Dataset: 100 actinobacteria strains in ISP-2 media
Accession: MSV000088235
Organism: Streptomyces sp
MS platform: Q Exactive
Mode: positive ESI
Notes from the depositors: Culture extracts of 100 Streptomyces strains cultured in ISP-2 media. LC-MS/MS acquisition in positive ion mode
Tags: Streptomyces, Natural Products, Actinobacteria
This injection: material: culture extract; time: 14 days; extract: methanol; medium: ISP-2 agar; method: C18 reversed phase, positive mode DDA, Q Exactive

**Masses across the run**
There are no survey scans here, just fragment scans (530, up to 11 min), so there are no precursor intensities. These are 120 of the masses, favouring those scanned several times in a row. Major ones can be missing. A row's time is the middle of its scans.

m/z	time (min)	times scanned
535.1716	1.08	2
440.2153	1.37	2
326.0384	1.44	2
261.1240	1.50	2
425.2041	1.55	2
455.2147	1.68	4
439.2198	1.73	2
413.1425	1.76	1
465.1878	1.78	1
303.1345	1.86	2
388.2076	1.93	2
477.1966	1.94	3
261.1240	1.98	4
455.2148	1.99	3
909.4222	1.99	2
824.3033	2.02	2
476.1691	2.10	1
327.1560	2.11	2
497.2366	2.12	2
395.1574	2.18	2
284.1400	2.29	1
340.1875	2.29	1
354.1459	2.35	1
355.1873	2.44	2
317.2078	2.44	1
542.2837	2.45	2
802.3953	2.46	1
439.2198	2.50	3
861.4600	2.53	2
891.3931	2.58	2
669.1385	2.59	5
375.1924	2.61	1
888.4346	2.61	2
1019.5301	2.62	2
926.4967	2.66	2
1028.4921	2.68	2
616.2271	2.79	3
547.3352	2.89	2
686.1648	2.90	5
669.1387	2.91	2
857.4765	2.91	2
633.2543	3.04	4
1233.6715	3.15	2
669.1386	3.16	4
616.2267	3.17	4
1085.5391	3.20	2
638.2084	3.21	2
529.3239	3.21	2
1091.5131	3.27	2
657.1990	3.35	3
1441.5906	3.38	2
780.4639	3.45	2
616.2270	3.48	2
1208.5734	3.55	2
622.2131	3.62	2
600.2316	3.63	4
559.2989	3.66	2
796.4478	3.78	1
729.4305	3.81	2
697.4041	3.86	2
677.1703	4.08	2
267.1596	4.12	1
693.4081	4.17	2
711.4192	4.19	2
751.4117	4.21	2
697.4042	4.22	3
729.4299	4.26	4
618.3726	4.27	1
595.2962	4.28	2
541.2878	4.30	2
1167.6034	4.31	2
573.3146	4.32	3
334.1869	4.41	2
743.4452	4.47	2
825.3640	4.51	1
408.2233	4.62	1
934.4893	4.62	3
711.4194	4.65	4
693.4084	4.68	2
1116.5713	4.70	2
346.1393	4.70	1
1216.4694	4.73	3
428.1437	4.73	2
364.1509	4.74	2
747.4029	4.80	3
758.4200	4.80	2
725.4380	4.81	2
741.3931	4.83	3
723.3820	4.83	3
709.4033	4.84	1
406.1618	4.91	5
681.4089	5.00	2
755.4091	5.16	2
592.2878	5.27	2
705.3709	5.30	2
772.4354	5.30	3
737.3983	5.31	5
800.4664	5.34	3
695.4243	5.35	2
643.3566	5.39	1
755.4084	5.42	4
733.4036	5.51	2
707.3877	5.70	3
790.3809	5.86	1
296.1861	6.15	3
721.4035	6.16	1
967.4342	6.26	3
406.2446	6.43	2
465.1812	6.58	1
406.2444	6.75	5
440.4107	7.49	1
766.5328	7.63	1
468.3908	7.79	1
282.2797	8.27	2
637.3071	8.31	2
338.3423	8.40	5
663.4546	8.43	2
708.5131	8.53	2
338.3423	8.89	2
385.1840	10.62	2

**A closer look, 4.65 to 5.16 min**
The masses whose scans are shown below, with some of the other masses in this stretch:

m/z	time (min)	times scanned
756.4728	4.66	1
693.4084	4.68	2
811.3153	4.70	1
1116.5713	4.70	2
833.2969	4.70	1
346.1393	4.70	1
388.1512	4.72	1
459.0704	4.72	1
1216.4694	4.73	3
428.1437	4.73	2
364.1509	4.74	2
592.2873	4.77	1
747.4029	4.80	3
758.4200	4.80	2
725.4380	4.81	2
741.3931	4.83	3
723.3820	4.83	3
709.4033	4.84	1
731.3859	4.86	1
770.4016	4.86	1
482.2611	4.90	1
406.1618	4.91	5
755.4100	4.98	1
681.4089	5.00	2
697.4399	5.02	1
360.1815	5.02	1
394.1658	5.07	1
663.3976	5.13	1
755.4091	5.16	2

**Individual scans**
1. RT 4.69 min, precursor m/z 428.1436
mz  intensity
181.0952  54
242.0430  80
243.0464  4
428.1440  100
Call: Formula candidates: C14H27N3O10P+, score 0.16.

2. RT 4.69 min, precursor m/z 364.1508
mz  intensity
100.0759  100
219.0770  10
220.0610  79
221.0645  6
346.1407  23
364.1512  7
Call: Mass differences fit H2O to 346.1407. Tentative composition C17H22N3O6+.

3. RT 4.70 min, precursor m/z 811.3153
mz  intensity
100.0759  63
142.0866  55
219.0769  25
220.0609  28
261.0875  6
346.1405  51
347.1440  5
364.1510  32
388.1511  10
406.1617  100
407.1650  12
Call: C38H47N6O14+; most likely C19H23N3O7 as [2M+H]+. No structure assigned. Class: Carboxylic acids and derivatives. This ion alone may not settle the call.

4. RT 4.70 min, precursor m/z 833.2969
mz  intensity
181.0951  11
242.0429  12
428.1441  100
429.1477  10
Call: Appears at about the same time as scan 3, and together they fit one molecule, C19H23N3O7, as [2M+H]+ there and [2M+Na]+ here. That would make the ion C38H46N6NaO14+.

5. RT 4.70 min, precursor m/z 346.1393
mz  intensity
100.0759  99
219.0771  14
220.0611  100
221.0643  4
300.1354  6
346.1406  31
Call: Tentative composition C17H20N3O5+.

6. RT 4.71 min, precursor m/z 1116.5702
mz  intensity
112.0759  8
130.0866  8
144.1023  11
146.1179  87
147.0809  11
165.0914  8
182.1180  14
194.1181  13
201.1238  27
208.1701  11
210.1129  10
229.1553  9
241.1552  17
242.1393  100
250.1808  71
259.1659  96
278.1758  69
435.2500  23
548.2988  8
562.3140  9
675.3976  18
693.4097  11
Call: Small ions: 146.1179 C7H16NO2+, 144.1023 C7H14NO2+, 130.0866 C6H12NO2+, 112.0759 C6H10NO+.

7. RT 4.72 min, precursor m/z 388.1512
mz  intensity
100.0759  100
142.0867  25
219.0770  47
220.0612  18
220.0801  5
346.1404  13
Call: Appears at about the same time as scan 3, and the two masses fit one molecule, C19H23N3O7, as [2M+H]+ there and [M+H-H2O]+ here. That would make the ion C19H22N3O6+.

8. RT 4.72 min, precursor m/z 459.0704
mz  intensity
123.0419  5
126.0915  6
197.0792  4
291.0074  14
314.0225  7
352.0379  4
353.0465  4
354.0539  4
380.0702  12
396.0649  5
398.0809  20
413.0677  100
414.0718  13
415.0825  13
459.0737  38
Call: Mass differences fit CO2 to 415.0825. Tentative composition C25H15O9+.

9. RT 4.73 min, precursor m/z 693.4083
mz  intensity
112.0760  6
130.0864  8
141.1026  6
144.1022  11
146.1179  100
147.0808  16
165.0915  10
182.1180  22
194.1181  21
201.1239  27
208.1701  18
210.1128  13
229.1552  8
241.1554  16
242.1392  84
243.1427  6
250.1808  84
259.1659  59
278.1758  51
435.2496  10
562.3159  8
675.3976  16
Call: Mass differences fit H2O to 675.3976. Small ions: 146.1179 C7H16NO2+, 144.1022 C7H14NO2+, 141.1026 C7H13N2O+, 130.0864 C6H12NO2+, 112.0760 C6H10NO+. Formula candidates: C35H57N4O10+, score 0.09.

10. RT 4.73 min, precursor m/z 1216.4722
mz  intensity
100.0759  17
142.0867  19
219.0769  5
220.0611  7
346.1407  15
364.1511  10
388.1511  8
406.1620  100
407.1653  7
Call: Small ions: 142.0867 C7H12NO2+, 100.0759 C5H10NO+.

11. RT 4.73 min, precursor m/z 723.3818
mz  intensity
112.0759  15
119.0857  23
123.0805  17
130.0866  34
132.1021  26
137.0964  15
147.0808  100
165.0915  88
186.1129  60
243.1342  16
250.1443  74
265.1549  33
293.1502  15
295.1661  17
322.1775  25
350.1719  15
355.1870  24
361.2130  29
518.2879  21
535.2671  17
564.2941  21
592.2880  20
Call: Small ions: 132.1021 C6H14NO2+, 130.0866 C6H12NO2+, 123.0805 C8H11O+, 119.0857 C9H11+, 112.0759 C6H10NO+.

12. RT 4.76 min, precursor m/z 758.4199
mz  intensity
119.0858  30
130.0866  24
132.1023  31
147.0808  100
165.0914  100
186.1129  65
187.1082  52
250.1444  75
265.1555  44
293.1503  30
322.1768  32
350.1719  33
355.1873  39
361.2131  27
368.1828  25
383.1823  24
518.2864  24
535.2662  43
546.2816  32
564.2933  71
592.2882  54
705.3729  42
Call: Small ions: 132.1023 C6H14NO2+, 130.0866 C6H12NO2+, 119.0858 C9H11+.

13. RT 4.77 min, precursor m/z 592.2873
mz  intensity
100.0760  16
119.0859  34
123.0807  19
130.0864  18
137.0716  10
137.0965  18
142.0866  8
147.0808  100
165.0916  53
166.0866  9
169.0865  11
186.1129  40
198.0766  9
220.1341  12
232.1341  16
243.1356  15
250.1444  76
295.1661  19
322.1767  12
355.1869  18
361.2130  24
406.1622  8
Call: Small ions: 137.0965 C9H13O+, 130.0864 C6H12NO2+, 123.0807 C8H11O+, 119.0859 C9H11+, 100.0760 C5H10NO+. Formula candidates: C27H47NO11P+, score 0.30.

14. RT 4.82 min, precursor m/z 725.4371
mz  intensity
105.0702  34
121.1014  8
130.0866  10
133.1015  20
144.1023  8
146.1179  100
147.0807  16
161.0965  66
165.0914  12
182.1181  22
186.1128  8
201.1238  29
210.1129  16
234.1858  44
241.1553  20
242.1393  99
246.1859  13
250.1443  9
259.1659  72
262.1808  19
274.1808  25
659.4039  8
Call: Small ions: 146.1179 C7H16NO2+, 133.1015 C10H13+, 130.0866 C6H12NO2+, 121.1014 C9H13+, 105.0702 C8H9+. Formula candidates: C41H61N2O9+, score 0.08.

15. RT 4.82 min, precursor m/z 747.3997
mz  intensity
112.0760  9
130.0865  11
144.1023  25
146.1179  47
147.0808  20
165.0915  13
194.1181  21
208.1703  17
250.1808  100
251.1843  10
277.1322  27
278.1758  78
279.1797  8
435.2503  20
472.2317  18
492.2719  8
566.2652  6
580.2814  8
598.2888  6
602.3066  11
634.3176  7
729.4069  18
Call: Small ions: 146.1179 C7H16NO2+, 144.1023 C7H14NO2+, 130.0865 C6H12NO2+, 112.0760 C6H10NO+.

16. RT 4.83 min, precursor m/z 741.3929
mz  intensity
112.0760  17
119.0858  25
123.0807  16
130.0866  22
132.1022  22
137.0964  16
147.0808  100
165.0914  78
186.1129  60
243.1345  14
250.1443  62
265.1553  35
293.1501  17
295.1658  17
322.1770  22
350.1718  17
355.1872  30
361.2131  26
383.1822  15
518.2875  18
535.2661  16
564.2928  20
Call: Small ions: 137.0964 C9H13O+, 132.1022 C6H14NO2+, 130.0866 C6H12NO2+, 119.0858 C9H11+, 112.0760 C6H10NO+.

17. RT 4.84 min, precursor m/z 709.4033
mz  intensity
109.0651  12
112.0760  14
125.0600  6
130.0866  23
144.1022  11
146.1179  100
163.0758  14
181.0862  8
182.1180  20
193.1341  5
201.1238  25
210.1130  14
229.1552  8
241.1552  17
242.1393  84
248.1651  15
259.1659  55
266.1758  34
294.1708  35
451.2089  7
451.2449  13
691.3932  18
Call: Mass differences fit H2O to 691.3932. Small ions: 146.1179 C7H16NO2+, 144.1022 C7H14NO2+, 130.0866 C6H12NO2+, 112.0760 C6H10NO+, 109.0651 C7H9O+.

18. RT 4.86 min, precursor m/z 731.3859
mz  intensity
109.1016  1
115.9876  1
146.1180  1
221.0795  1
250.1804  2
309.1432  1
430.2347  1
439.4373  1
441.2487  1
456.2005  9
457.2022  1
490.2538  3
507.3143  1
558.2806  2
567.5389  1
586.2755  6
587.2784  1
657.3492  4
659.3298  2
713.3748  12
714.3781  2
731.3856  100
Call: Mass differences fit H2O to 713.3748. Formula candidates: C40H56N2NaO9+, score 0.59. Top candidate: [M+Na]+ of C40H56N2O9. Under C40H56N2NaO9+: peaks explained: 713.3748 C40H54N2NaO8+, 657.3492 C37H50N2NaO7+, 586.2755 C33H41NNaO7+, 558.2806 C32H41NNaO6+, 250.1804 C15H24NO2+, 146.1180 C7H16NO2+.

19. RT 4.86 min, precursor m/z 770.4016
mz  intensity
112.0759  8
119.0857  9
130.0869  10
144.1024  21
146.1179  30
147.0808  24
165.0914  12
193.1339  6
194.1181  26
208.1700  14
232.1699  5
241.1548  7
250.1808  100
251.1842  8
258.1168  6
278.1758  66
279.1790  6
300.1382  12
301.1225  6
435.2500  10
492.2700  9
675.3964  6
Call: Small ions: 146.1179 C7H16NO2+, 144.1024 C7H14NO2+, 130.0869 C6H12NO2+, 119.0857 C9H11+, 112.0759 C6H10NO+.

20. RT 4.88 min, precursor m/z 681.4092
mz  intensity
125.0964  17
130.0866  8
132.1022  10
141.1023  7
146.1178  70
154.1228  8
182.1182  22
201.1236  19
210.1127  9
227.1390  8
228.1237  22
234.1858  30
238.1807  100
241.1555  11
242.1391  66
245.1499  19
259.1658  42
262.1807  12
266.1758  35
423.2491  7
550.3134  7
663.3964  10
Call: Mass differences fit H2O to 663.3964. Small ions: 154.1228 C9H16NO+, 146.1178 C7H16NO2+, 132.1022 C6H14NO2+, 130.0866 C6H12NO2+, 125.0964 C8H13O+. Formula candidates: C39H57N2O8+, score 0.13.

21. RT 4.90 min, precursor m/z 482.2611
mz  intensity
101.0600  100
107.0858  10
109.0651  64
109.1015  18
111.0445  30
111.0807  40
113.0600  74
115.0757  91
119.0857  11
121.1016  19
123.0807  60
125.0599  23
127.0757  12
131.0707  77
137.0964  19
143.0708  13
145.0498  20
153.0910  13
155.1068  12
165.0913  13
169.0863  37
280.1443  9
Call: Small ions: 131.0707 C6H11O3+, 115.0757 C6H11O2+, 113.0600 C6H9O2+, 109.0651 C7H9O+, 101.0600 C5H9O2+. Formula candidates: C21H40NO11+, score 0.47.

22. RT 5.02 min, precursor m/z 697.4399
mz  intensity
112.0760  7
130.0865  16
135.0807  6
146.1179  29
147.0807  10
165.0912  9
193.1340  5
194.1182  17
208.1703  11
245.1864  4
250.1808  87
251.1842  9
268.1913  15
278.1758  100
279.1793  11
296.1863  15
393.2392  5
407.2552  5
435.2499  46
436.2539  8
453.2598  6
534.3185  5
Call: Small ions: 146.1179 C7H16NO2+, 135.0807 C9H11O+, 130.0865 C6H12NO2+, 112.0760 C6H10NO+.

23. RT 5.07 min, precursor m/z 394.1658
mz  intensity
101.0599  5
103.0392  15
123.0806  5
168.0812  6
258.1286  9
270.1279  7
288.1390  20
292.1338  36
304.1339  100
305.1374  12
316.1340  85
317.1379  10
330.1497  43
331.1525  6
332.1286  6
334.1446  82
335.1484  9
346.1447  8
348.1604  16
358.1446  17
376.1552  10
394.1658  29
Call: Mass differences fit 2 H2O to 358.1446, CH2O2 to 348.1604, C2H4O2 to 334.1446, CH2O2 + H2O to 330.1497. C23H24NO5+; most likely C23H23NO5 as [M+H]+. No structure assigned.

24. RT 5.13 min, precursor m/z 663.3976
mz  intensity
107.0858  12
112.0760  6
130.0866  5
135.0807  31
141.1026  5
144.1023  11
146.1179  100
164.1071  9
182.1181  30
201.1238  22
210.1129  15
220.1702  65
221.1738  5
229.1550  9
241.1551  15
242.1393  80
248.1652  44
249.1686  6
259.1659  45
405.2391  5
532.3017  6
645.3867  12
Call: Mass differences fit H2O to 645.3867. Small ions: 164.1071 C10H14NO+, 146.1179 C7H16NO2+, 144.1023 C7H14NO2+, 135.0807 C9H11O+, 107.0858 C8H11+. Formula candidates: C34H55N4O9+, score 0.12.

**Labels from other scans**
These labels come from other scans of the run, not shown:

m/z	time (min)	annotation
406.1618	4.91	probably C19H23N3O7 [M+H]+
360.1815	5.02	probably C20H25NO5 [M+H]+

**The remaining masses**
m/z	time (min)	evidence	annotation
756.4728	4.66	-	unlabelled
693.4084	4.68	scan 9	unlabelled
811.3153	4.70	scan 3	probably C19H23N3O7 [2M+H]+
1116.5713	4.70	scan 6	unlabelled
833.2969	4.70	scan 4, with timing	probably [2M+Na]+ of the molecule that gives 811.3153 (C19H23N3O7)
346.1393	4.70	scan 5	tentatively C17H20N3O5+
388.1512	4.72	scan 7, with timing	probably [M+H-H2O]+ of the molecule that gives 811.3153 (C19H23N3O7)
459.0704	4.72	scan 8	tentatively C25H15O9+
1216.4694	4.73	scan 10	unlabelled
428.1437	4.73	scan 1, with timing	probably [M+Na]+ of the molecule that gives 811.3153 (C19H23N3O7)
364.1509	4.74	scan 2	tentatively C17H22N3O6+
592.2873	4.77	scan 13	unlabelled
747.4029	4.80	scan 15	unlabelled
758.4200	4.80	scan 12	unlabelled
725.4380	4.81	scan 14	unlabelled
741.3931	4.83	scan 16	unlabelled
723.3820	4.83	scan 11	unlabelled
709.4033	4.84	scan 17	unlabelled
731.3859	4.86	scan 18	unlabelled
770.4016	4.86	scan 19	unlabelled
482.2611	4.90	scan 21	unlabelled
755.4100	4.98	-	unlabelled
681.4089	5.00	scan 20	unlabelled
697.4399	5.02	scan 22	unlabelled
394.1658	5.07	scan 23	probably C23H23NO5 [M+H]+
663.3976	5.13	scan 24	unlabelled
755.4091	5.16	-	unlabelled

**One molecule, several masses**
- At 4.70 min, 4 masses probably come from one molecule, C19H23N3O7: 811.3153 [2M+H]+, 428.1437 [M+Na]+, 388.1512 [M+H-H2O]+ and 833.2969 [2M+Na]+.